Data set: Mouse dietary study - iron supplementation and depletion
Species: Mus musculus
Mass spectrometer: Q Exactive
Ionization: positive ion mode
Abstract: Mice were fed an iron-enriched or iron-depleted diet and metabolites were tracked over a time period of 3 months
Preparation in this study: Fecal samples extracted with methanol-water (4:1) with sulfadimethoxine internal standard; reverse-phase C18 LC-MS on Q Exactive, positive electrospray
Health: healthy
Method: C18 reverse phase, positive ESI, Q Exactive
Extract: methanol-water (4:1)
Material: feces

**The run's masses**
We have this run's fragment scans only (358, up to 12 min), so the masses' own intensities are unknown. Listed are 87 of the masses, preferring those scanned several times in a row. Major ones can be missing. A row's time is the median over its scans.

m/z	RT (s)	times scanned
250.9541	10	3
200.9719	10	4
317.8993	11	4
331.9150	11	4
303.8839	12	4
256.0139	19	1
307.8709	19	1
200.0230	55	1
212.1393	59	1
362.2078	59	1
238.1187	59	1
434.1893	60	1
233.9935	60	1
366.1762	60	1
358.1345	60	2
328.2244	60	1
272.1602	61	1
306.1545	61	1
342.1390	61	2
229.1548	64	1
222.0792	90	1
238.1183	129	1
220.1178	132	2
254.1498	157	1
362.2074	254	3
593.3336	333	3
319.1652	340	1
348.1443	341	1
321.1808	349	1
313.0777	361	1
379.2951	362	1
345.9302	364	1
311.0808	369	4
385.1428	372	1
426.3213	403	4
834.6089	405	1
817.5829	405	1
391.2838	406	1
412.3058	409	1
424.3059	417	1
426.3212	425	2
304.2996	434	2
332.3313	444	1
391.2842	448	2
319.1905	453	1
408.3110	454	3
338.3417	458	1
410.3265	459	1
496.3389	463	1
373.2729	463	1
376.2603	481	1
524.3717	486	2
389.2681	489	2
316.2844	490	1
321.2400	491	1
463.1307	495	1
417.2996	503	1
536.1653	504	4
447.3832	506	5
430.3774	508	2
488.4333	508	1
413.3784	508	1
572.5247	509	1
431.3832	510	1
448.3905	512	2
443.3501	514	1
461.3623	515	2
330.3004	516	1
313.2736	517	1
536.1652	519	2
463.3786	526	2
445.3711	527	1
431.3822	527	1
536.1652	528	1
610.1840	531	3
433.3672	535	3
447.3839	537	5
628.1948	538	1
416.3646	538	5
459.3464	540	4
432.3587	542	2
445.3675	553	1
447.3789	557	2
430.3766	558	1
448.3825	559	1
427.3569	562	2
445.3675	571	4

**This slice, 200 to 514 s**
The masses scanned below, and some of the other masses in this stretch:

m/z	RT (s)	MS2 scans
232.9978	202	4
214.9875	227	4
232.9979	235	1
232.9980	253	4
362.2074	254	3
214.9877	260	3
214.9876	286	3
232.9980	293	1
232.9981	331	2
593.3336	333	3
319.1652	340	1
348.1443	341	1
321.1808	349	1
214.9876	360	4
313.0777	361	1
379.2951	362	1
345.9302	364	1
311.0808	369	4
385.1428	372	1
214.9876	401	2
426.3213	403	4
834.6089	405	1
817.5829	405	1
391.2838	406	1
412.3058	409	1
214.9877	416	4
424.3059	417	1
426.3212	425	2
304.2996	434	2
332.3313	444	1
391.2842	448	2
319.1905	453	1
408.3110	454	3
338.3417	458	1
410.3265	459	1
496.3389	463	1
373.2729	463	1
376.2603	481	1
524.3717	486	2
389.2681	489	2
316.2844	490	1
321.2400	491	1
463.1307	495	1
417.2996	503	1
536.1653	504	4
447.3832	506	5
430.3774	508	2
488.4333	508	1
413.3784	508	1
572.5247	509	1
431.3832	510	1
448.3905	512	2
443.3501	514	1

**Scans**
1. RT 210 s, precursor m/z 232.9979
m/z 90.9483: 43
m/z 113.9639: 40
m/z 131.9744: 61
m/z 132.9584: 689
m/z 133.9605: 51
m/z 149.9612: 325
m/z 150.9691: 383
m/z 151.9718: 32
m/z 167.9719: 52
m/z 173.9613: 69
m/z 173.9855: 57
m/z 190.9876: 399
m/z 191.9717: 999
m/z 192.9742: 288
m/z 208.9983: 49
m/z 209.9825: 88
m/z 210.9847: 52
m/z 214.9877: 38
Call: Reads as inorganic or metal-containing ion. Confidence 0.80.

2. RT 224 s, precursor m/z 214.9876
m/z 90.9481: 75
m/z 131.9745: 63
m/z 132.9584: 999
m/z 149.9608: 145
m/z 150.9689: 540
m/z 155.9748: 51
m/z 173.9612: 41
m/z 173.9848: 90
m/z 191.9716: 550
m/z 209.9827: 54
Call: Reads as inorganic or metal-containing ion. Confidence 0.80.

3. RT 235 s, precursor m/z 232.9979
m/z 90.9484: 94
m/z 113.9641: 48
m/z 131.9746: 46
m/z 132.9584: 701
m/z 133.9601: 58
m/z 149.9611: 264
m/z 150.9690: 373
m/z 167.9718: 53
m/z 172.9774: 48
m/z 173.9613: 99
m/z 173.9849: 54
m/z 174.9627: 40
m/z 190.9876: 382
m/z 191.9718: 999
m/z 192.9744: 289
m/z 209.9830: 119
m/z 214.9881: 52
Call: Reads as inorganic or metal-containing ion. Confidence 0.80.

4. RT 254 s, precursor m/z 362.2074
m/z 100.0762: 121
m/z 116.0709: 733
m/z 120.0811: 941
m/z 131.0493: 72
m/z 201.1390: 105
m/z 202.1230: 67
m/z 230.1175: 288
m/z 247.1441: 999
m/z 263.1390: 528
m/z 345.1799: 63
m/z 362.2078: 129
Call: Tentatively Val-Phe-Pro, CC(C)C(N)C(=O)NC(Cc1ccccc1)C(=O)N1CCCC1C(=O)O or a related isomer (C19H27N3O4, [M+H]+). Confidence 0.52.
Annotated peaks: 100.0762 C5H10NO+; 116.0709 C5H10NO2+; 120.0811 C8H10N+; 131.0493 C9H7O+; 201.1390 C13H17N2+; 202.1230 C13H16NO+; 230.1175 C14H16NO2+; 247.1441 C14H19N2O2+; 263.1390 C14H19N2O3+ (C5H9NO lost); 362.2078 precursor

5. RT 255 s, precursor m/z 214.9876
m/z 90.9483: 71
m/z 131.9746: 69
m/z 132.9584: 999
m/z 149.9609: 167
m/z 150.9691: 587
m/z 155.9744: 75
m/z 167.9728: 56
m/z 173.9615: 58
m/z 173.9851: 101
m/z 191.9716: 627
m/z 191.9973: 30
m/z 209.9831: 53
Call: Reads as inorganic or metal-containing ion. Confidence 0.80.

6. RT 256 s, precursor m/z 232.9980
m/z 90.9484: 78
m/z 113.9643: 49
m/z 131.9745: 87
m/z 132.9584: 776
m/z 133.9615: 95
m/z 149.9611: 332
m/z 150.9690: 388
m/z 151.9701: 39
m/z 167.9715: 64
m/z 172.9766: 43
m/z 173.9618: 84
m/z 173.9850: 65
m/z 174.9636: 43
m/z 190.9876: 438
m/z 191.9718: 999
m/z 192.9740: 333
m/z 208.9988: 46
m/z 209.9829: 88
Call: Reads as inorganic or metal-containing ion. Confidence 0.80.

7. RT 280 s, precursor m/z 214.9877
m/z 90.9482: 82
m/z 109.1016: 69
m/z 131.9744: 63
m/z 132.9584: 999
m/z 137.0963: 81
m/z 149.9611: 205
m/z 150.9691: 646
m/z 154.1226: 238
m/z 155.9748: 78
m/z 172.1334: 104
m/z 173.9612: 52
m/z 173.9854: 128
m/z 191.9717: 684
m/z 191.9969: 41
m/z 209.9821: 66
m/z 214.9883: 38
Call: Reads as inorganic or metal-containing ion. Confidence 0.80.

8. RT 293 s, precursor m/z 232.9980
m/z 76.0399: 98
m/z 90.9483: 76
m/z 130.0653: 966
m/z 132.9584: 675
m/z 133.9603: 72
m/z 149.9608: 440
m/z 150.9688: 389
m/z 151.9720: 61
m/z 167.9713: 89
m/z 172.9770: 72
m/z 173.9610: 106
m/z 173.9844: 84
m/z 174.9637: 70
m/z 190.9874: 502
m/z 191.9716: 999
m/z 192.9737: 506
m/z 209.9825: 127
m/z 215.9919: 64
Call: Reads as inorganic or metal-containing ion. Confidence 0.80.

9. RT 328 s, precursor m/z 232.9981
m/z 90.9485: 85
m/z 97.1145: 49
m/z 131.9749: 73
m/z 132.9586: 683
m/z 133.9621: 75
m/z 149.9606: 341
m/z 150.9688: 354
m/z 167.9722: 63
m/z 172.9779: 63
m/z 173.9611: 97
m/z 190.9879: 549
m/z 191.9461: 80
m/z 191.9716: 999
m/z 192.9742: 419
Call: Reads as inorganic or metal-containing ion. Confidence 0.80.

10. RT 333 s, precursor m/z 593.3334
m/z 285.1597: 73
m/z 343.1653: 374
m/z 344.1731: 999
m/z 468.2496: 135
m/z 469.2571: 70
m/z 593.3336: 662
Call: Likely formula C33H44N4O6 ([M+H]+, ion C33H45N4O6+). Confidence 0.74.
Chance of each structure for C33H44N4O6 [M+H]+: CCC1=C(C)C(Cc2[nH]c(C=C3N=C(CC4NC(=O)C(C)C4CC)C(C)=C3CCC(=O)O)c(CCC(=O)O)c2C)NC1=O (in silico): 0.16; not listed: 0.84
Annotated peaks: 285.1597 C17H21N2O2+; 343.1653 C19H23N2O4+; 344.1731 C19H24N2O4+•; 468.2496 C26H34N3O5+; 593.3336 precursor

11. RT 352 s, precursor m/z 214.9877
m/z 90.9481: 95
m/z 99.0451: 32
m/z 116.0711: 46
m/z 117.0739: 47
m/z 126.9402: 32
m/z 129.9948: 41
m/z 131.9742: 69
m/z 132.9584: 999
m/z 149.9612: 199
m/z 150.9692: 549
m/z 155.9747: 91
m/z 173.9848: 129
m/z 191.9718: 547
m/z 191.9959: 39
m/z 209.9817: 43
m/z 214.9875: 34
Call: Reads as inorganic or metal-containing ion. Confidence 0.80.

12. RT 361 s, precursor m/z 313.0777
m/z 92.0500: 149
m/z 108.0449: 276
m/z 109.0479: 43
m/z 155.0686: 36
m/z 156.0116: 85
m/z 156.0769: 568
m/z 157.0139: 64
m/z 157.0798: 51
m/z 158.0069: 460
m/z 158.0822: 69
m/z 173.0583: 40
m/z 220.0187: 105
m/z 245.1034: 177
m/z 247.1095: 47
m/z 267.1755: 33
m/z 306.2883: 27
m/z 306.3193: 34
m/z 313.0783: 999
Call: Candidate ion formulas, none certain: C11H13N4O7+ 0.68. Top candidate: [M+H]+ of C11H12N4O7. Under C11H13N4O7+: fragments: 157.0139 C6H5O5+, 156.0769 C6H10N3O2+, 108.0449 C6H6NO+, 92.0500 C6H6N+.

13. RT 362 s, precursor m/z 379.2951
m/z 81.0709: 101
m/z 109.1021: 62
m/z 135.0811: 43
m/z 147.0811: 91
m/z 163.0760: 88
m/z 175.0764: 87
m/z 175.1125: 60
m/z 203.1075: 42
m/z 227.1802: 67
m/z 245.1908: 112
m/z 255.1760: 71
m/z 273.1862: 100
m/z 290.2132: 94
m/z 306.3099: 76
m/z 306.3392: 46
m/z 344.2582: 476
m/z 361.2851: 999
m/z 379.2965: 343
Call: Likely formula C22H38N2O3 ([M+H]+, ion C22H39N2O3+). Confidence 0.89.
Annotated peaks: 81.0709 C6H9+; 109.1021 C8H13+; 135.0811 C9H11O+; 147.0811 C10H11O+; 163.0760 C10H11O2+; 175.0764 C11H11O2+; 175.1125 C12H15O+; 203.1075 C13H15O2+; 245.1908 C17H25O+; 344.2582 C22H34NO2+ (H2O + NH3 lost); 361.2851 C22H37N2O2+ (H2O lost); 379.2965 precursor

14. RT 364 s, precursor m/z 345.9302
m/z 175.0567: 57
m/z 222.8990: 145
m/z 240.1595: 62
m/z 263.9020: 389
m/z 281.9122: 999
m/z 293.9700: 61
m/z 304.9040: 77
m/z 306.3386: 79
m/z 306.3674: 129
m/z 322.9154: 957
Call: Reads as inorganic or metal-containing ion. Confidence 0.80.

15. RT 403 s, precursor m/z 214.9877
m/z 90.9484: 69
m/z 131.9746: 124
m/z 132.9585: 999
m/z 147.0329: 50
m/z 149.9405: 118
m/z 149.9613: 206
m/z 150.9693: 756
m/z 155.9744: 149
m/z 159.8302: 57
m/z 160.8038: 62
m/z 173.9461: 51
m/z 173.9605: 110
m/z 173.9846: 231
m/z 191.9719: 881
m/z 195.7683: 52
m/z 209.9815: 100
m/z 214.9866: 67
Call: Reads as inorganic or metal-containing ion. Confidence 0.80.

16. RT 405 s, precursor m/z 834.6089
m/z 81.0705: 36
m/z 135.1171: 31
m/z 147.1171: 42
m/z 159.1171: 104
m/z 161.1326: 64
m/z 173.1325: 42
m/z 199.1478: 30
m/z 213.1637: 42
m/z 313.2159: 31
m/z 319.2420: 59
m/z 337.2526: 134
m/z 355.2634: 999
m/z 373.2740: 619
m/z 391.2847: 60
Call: [2M+NH4]+ of C24H40O5; best candidate, uncertain: Muricholic acid, CC(CCC(=O)O)C1CCC2C3C(O)C(O)C4CC(O)CCC4(C)C3CCC12C. This ion alone may not settle the call. Confidence 0.67.
Annotated peaks: 147.1171 C11H15+; 159.1171 C12H15+; 161.1326 C12H17+; 173.1325 C13H17+; 213.1637 C16H21+; 319.2420 C24H31+; 337.2526 C24H33O+; 355.2634 C24H35O2+; 373.2740 C24H37O3+; 391.2847 C24H39O4+

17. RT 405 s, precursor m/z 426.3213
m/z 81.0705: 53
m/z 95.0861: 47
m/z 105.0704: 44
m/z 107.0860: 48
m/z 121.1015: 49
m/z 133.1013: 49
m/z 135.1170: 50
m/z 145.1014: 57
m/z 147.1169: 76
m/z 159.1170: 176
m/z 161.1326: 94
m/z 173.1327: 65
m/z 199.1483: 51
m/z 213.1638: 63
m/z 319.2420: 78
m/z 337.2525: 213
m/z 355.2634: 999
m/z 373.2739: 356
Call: Elutes with scan 16, and the two masses fit one molecule, C24H40O5, as [2M+NH4]+ there and [M+NH4]+ here. Without that clue: [M+NH4]+, C24H40O5, CC(CCC(=O)O)C1CCC2C3C(O)CC4CC(O)CCC4(C)C3CC(O)C12C, cholic acid [level 2].
Annotated peaks: 81.0705 C6H9+; 95.0861 C7H11+; 105.0704 C8H9+; 107.0860 C8H11+; 121.1015 C9H13+; 133.1013 C10H13+; 135.1170 C10H15+; 145.1014 C11H13+; 147.1169 C11H15+; 159.1170 C12H15+; 161.1326 C12H17+; 173.1327 C13H17+; 199.1483 C15H19+; 213.1638 C16H21+; 337.2525 C24H33O+; 355.2634 C24H35O2+; 373.2739 C24H37O3+ (2 H2O + NH3 lost)

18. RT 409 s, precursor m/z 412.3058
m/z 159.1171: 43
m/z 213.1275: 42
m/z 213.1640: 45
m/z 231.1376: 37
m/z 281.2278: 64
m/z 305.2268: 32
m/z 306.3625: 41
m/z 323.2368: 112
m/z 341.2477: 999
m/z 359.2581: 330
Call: [M+NH4]+ of C23H38O5; best candidate, uncertain: Norcholic acid, CC(CC(=O)O)C1CCC2C3C(O)CC4CC(O)CCC4(C)C3CC(O)C12C. Confidence 0.53.
Chance of each structure for C23H38O5 [M+NH4]+: Norcholic acid, CC(CC(=O)O)C1CCC2C3C(O)CC4CC(O)CCC4(C)C3CC(O)C12C: 0.53; CC(CCC(=O)O)C1CCC2C1C(O)CC1C2C(O)CC2CC(O)CCC21C: 0.08; CC(CCC(=O)O)C1CCC2C3C(O)CC4CC(O)CCC4C3CC(O)C12C: 0.05; Noravicholic acid, CC(CC(=O)O)C1C(O)CC2C3C(O)CC4CC(O)CCC4(C)C3CCC21C: 0.04; CC(CCC(=O)O)C1C(O)CC2C1CCC1C2C(O)CC2CC(O)CCC21C: 0.04; not listed: 0.26
Annotated peaks: 159.1171 C12H15+; 213.1275 C15H17O+; 213.1640 C16H21+; 281.2278 C21H29+; 323.2368 C23H31O+; 341.2477 C23H33O2+; 359.2581 C23H35O3+ (2 H2O + NH3 lost)

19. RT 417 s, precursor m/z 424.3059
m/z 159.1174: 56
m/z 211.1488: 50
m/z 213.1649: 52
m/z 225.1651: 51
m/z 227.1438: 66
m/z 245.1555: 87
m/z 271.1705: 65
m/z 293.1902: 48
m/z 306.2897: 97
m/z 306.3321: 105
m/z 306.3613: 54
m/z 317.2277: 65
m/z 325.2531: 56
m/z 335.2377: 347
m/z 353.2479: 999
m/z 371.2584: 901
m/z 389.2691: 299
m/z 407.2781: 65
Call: Likely 3-alpha-7-beta-12-keto, CC(CCC(=O)O)C1CCC2C3C(O)CC4CC(O)CCC4(C)C3CC(=O)C12C or a close isomer (C24H38O5, [M+NH4]+). Confidence 0.80.
Chance of each structure for C24H38O5 [M+NH4]+: 3-alpha-7-beta-12-keto, CC(CCC(=O)O)C1CCC2C3C(O)CC4CC(O)CCC4(C)C3CC(=O)C12C: 0.44; CC(CCC(=O)O)C1CCC2C3C(=O)C(O)C4CC(O)CCC4(C)C3CCC12C: 0.05; 3alpha,12beta-Dihydroxy-11-oxo-5beta-cholan-24-oic Acid, CC(CCC(=O)O)C1CCC2C3CCC4CC(O)CCC4(C)C3C(=O)C(O)C12C: 0.04; CC(CCC(=O)O)C1CCC2C3OC(=O)CC4CC(O)CCC4(C)C3CCC12C: 0.03; CC(CCC(=O)O)C1CC(=O)C2C3CCC4CC(O)CCC4(C)C3CC(O)C12C: 0.03; not listed: 0.41
Annotated peaks: 159.1174 C12H15+; 211.1488 C16H19+; 213.1649 C16H21+; 227.1438 C16H19O+; 293.1902 C21H25O+; 325.2531 C23H33O+; 335.2377 C24H31O+; 353.2479 C24H33O2+; 371.2584 C24H35O3+ (2 H2O + NH3 lost); 389.2691 C24H37O4+ (H2O + NH3 lost)

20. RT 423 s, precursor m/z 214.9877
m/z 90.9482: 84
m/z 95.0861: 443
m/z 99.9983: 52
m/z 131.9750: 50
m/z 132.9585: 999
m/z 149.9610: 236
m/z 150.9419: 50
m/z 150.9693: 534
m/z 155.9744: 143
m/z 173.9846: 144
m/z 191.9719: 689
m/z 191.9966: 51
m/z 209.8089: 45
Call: Reads as inorganic or metal-containing ion. Confidence 0.80.

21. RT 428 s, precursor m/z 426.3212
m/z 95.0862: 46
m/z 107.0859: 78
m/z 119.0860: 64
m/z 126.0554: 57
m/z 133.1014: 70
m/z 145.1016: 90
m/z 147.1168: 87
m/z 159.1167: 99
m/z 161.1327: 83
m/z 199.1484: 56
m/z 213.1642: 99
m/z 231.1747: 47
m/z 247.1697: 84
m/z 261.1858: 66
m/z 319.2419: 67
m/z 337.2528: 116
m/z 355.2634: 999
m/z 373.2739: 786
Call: [M+NH4]+ of C24H40O5, probably Muricholic acid, CC(CCC(=O)O)C1CCC2C3C(O)C(O)C4CC(O)CCC4(C)C3CCC12C. Confidence 0.71. Likely class: Steroids and steroid derivatives.
Chance of each structure for C24H40O5 [M+NH4]+: Muricholic acid, CC(CCC(=O)O)C1CCC2C3C(O)C(O)C4CC(O)CCC4(C)C3CCC12C: 0.71; CC(CCC(=O)O)C1CCC2C3C(O)CC4CC(O)CCC4(C)C3C(O)CC12C: 0.05; not listed: 0.24
Annotated peaks: 95.0862 C7H11+; 107.0859 C8H11+; 119.0860 C9H11+; 133.1014 C10H13+; 145.1016 C11H13+; 147.1168 C11H15+; 159.1167 C12H15+; 161.1327 C12H17+; 199.1484 C15H19+; 213.1642 C16H21+; 231.1747 C16H23O+; 337.2528 C24H33O+; 355.2634 C24H35O2+; 373.2739 C24H37O3+ (2 H2O + NH3 lost)

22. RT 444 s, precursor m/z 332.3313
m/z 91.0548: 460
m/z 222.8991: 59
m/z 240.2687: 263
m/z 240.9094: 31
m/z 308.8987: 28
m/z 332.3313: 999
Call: Tentatively Benzyl-dimethyl-tetradecylammonium, CCCCCCCCCCCCCC[N+](C)(C)Cc1ccccc1 or a related isomer (C23H42N, [M]+). Confidence 0.62.
Annotated peaks: 91.0548 C7H7+; 240.2687 C16H34N+ (C7H8 lost); 332.3313 precursor

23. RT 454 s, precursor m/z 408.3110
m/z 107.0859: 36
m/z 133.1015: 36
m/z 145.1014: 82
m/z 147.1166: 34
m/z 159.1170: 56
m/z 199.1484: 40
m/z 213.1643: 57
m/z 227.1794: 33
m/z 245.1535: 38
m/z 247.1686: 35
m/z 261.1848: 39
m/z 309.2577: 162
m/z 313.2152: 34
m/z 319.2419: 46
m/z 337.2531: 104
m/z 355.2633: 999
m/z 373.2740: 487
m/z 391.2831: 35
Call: Tentatively 7alpha-hydroxy-3-oxo-5beta-cholan-24-oate, CC(CCC(=O)O)C1CCC2C3C(O)CC4CC(=O)CCC4(C)C3CCC12C or a related isomer (C24H38O4, [M+NH4]+). Confidence 0.68.
Annotated peaks: 145.1014 C11H13+; 159.1170 C12H15+; 199.1484 C15H19+; 213.1643 C16H21+; 309.2577 C23H33+; 319.2419 C24H31+; 337.2531 C24H33O+; 355.2633 C24H35O2+ (2 H2O + NH3 lost); 373.2740 C24H37O3+ (H2O + NH3 lost)

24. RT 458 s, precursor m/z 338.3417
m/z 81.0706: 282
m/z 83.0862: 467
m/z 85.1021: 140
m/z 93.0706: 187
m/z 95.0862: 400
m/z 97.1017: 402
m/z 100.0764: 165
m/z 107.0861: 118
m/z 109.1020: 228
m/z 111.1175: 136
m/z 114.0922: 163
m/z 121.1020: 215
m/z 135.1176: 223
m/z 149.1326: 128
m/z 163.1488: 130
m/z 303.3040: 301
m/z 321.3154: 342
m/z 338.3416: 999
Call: Likely formula C22H43NO ([M+H]+, ion C22H44NO+). Confidence 0.96. Likely class: Fatty Acyls.
Annotated peaks: 81.0706 C6H9+; 83.0862 C6H11+; 85.1021 C6H13+; 93.0706 C7H9+; 95.0862 C7H11+; 97.1017 C7H13+; 100.0764 C5H10NO+; 107.0861 C8H11+; 109.1020 C8H13+; 111.1175 C8H15+; 114.0922 C6H12NO+; 121.1020 C9H13+; 135.1176 C10H15+; 149.1326 C11H17+; 163.1488 C12H19+; 321.3154 C22H41O+ (NH3 lost); 338.3416 precursor

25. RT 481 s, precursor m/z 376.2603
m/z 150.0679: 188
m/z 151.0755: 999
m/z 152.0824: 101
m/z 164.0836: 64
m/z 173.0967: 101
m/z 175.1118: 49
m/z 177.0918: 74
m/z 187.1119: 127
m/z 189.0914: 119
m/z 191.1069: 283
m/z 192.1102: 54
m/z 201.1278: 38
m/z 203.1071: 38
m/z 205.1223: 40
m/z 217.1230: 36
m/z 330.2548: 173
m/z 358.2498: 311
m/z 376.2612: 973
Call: Best ion formula, uncertain: C21H34N3O3+. Confidence 0.74.
Annotated peaks: 150.0679 C9H10O2+•; 151.0755 C9H11O2+; 152.0824 C7H10N3O+; 173.0967 C12H13O+; 175.1118 C12H15O+; 177.0918 C11H13O2+; 187.1119 C13H15O+; 189.0914 C12H13O2+; 191.1069 C12H15O2+; 205.1223 C13H17O2+; 330.2548 C20H32N3O+ (CH2O2 lost); 358.2498 C21H32N3O2+ (H2O lost); 376.2612 precursor

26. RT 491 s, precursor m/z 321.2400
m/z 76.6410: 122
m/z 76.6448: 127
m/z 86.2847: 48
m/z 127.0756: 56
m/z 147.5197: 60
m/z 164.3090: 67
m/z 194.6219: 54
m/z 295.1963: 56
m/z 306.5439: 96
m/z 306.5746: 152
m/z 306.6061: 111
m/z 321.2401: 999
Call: Composition C18H34NaO3+; not identified further. This ion alone may not settle the call.

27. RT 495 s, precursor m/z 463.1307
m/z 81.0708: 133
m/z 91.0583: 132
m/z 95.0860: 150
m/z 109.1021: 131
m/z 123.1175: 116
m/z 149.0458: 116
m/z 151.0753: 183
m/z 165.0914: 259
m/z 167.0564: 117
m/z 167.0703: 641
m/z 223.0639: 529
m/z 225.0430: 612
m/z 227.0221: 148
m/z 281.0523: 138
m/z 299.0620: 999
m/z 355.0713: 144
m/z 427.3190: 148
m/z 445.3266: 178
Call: Low-mass fragments fit 167.0564 C6H7N4O2+, 165.0914 C10H13O2+, 149.0458 C6H5N4O+, 123.1175 C9H15+, 95.0860 C7H11+. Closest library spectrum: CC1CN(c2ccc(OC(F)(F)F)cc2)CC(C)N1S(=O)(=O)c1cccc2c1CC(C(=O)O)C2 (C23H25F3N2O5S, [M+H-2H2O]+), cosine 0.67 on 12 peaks; too weak to name it.

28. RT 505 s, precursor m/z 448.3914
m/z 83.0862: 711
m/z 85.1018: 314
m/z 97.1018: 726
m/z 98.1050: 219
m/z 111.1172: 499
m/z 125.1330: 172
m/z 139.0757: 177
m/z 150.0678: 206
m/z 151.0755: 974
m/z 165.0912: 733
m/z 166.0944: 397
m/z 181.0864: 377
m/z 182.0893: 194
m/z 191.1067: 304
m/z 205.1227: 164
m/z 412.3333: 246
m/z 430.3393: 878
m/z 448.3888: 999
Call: Low-mass fragments fit 165.0912 C10H13O2+, 139.0757 C8H11O2+, 125.1330 C9H17+, 111.1172 C8H15+, 97.1018 C7H13+.

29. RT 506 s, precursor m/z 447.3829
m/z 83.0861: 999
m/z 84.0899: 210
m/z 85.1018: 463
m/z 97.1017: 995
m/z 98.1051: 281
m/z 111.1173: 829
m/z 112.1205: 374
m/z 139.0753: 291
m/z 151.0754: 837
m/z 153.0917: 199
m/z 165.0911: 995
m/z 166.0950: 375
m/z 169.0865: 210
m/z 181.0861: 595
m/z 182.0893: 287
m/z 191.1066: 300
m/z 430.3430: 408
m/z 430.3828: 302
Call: Likely formula C29H50O3 ([M+H]+, ion C29H51O3+). Confidence 0.71. Likely class: Prenol lipids.
Chance of each structure for C29H50O3 [M+H]+: Tocopherylquinone, CC1=C(C)C(=O)C(CCC(C)(O)CCCC(C)CCCC(C)CCCC(C)C)=C(C)C1=O: 0.28; Cc1c(O)c(C)c2c(c1CO)OC(C)(CCCC(C)CCCC(C)CCCC(C)C)CC2: 0.13; CC1=C(C)C2(O)OC(C)(CCCC(C)CCCC(C)CCCC(C)C)CCC2=C(C)C1=O: 0.08; Cc1c(C)c2c(c(C)c1OO)CCC(C)(CCCC(C)CCCC(C)CCCC(C)C)O2: 0.07; CC1=C(C)C2=C(CCC(C)(CCCC(C)CCCC(C)CCCC(C)C)O2)C(C)(O)C1=O: 0.07; not listed: 0.37
Annotated peaks: 83.0861 C6H11+; 85.1018 C6H13+; 97.1017 C7H13+; 111.1173 C8H15+; 139.0753 C8H11O2+; 151.0754 C9H11O2+; 153.0917 C9H13O2+; 165.0911 C10H13O2+; 169.0865 C9H13O3+; 181.0861 C10H13O3+; 191.1066 C12H15O2+

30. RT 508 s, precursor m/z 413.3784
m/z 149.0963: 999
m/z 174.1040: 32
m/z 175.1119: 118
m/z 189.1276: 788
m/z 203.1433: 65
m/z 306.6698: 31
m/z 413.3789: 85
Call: Tentatively alpha-Tocopherol, Cc1c(C)c2c(c(C)c1O)CCC(C)(CCCC(C)CCCC(C)CCCC(C)C)O2 or a related isomer (C29H50O2, [M+H-H2O]+). Confidence 0.62.
Annotated peaks: 149.0963 C10H13O+; 175.1119 C12H15O+; 189.1276 C13H17O+; 203.1433 C14H19O+; 413.3789 precursor

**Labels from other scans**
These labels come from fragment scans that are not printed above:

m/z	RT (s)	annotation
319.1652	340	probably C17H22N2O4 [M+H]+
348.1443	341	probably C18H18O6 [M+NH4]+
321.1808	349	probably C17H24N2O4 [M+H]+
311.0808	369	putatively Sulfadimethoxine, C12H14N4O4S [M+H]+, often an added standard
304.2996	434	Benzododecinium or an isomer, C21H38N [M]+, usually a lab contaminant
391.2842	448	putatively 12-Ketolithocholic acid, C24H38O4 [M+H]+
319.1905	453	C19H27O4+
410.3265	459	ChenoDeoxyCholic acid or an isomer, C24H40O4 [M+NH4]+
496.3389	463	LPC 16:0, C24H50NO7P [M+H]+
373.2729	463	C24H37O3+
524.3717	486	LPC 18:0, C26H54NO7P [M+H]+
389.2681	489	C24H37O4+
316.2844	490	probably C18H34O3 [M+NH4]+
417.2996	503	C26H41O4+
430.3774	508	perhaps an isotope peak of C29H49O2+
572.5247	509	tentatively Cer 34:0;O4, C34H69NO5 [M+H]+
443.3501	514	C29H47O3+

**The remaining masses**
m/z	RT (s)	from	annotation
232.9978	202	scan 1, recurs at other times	probably an inorganic or metal-containing ion (perhaps background, or a peak's tail)
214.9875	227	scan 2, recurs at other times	probably an inorganic or metal-containing ion (perhaps background, or a peak's tail)
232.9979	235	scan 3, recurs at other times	probably an inorganic or metal-containing ion (perhaps background, or a peak's tail)
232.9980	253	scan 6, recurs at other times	probably an inorganic or metal-containing ion (perhaps background, or a peak's tail)
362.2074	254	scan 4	tentatively Val-Phe-Pro or an isomer, C19H27N3O4 [M+H]+
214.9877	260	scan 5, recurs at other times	probably an inorganic or metal-containing ion (perhaps background, or a peak's tail)
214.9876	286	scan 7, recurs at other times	probably an inorganic or metal-containing ion (perhaps background, or a peak's tail)
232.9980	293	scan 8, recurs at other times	probably an inorganic or metal-containing ion (perhaps background, or a peak's tail)
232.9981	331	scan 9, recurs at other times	probably an inorganic or metal-containing ion (perhaps background, or a peak's tail)
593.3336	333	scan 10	probably C33H44N4O6 [M+H]+
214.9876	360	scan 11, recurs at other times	probably an inorganic or metal-containing ion (perhaps background, or a peak's tail)
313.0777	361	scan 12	unknown
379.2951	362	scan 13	probably C22H38N2O3 [M+H]+
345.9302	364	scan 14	probably an inorganic or metal-containing ion
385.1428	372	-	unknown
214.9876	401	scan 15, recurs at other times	probably an inorganic or metal-containing ion (perhaps background, or a peak's tail)
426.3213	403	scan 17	putatively cholic acid, C24H40O5 [M+NH4]+
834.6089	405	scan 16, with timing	tentatively Muricholic acid, C24H40O5 [2M+NH4]+, though it may just be [2M+NH4]+ of the molecule that gives 426.3213 (putatively cholic acid)
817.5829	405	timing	probably [2M+H]+ of the molecule that gives 426.3213 (putatively cholic acid)
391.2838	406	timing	probably [M+H-H2O]+ of the molecule that gives 426.3213 (putatively cholic acid)
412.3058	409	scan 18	tentatively Norcholic acid, C23H38O5 [M+NH4]+
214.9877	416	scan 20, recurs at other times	probably an inorganic or metal-containing ion (perhaps background, or a peak's tail)
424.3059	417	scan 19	likely 3-alpha-7-beta-12-keto or an isomer, C24H38O5 [M+NH4]+
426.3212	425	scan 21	likely Muricholic acid, C24H40O5 [M+NH4]+
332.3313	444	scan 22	tentatively Benzyl-dimethyl-tetradecylammonium or an isomer, C23H42N [M]+, usually a lab contaminant
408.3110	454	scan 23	tentatively 7alpha-hydroxy-3-oxo-5beta-cholan-24-oate or an isomer, C24H38O4 [M+NH4]+
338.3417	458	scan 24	probably C22H43NO [M+H]+
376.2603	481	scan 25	tentatively C21H34N3O3+
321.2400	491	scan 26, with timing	probably [M+Na]+ of the molecule that gives 316.2844 (C18H34O3)
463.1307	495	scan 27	unknown
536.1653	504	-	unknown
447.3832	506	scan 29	probably C29H50O3 [M+H]+
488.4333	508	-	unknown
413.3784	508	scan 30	tentatively alpha-Tocopherol or an isomer, C29H50O2 [M+H-H2O]+
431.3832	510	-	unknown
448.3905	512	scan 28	unknown

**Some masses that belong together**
- At 403 s, 3 masses probably come from one molecule, putatively cholic acid (C24H40O5): 426.3213 [M+NH4]+, 391.2838 [M+H-H2O]+ and 817.5829 [2M+H]+.
- At 490 s, 2 masses probably come from one molecule, C18H34O3: 316.2844 [M+NH4]+ and 321.2400 [M+Na]+.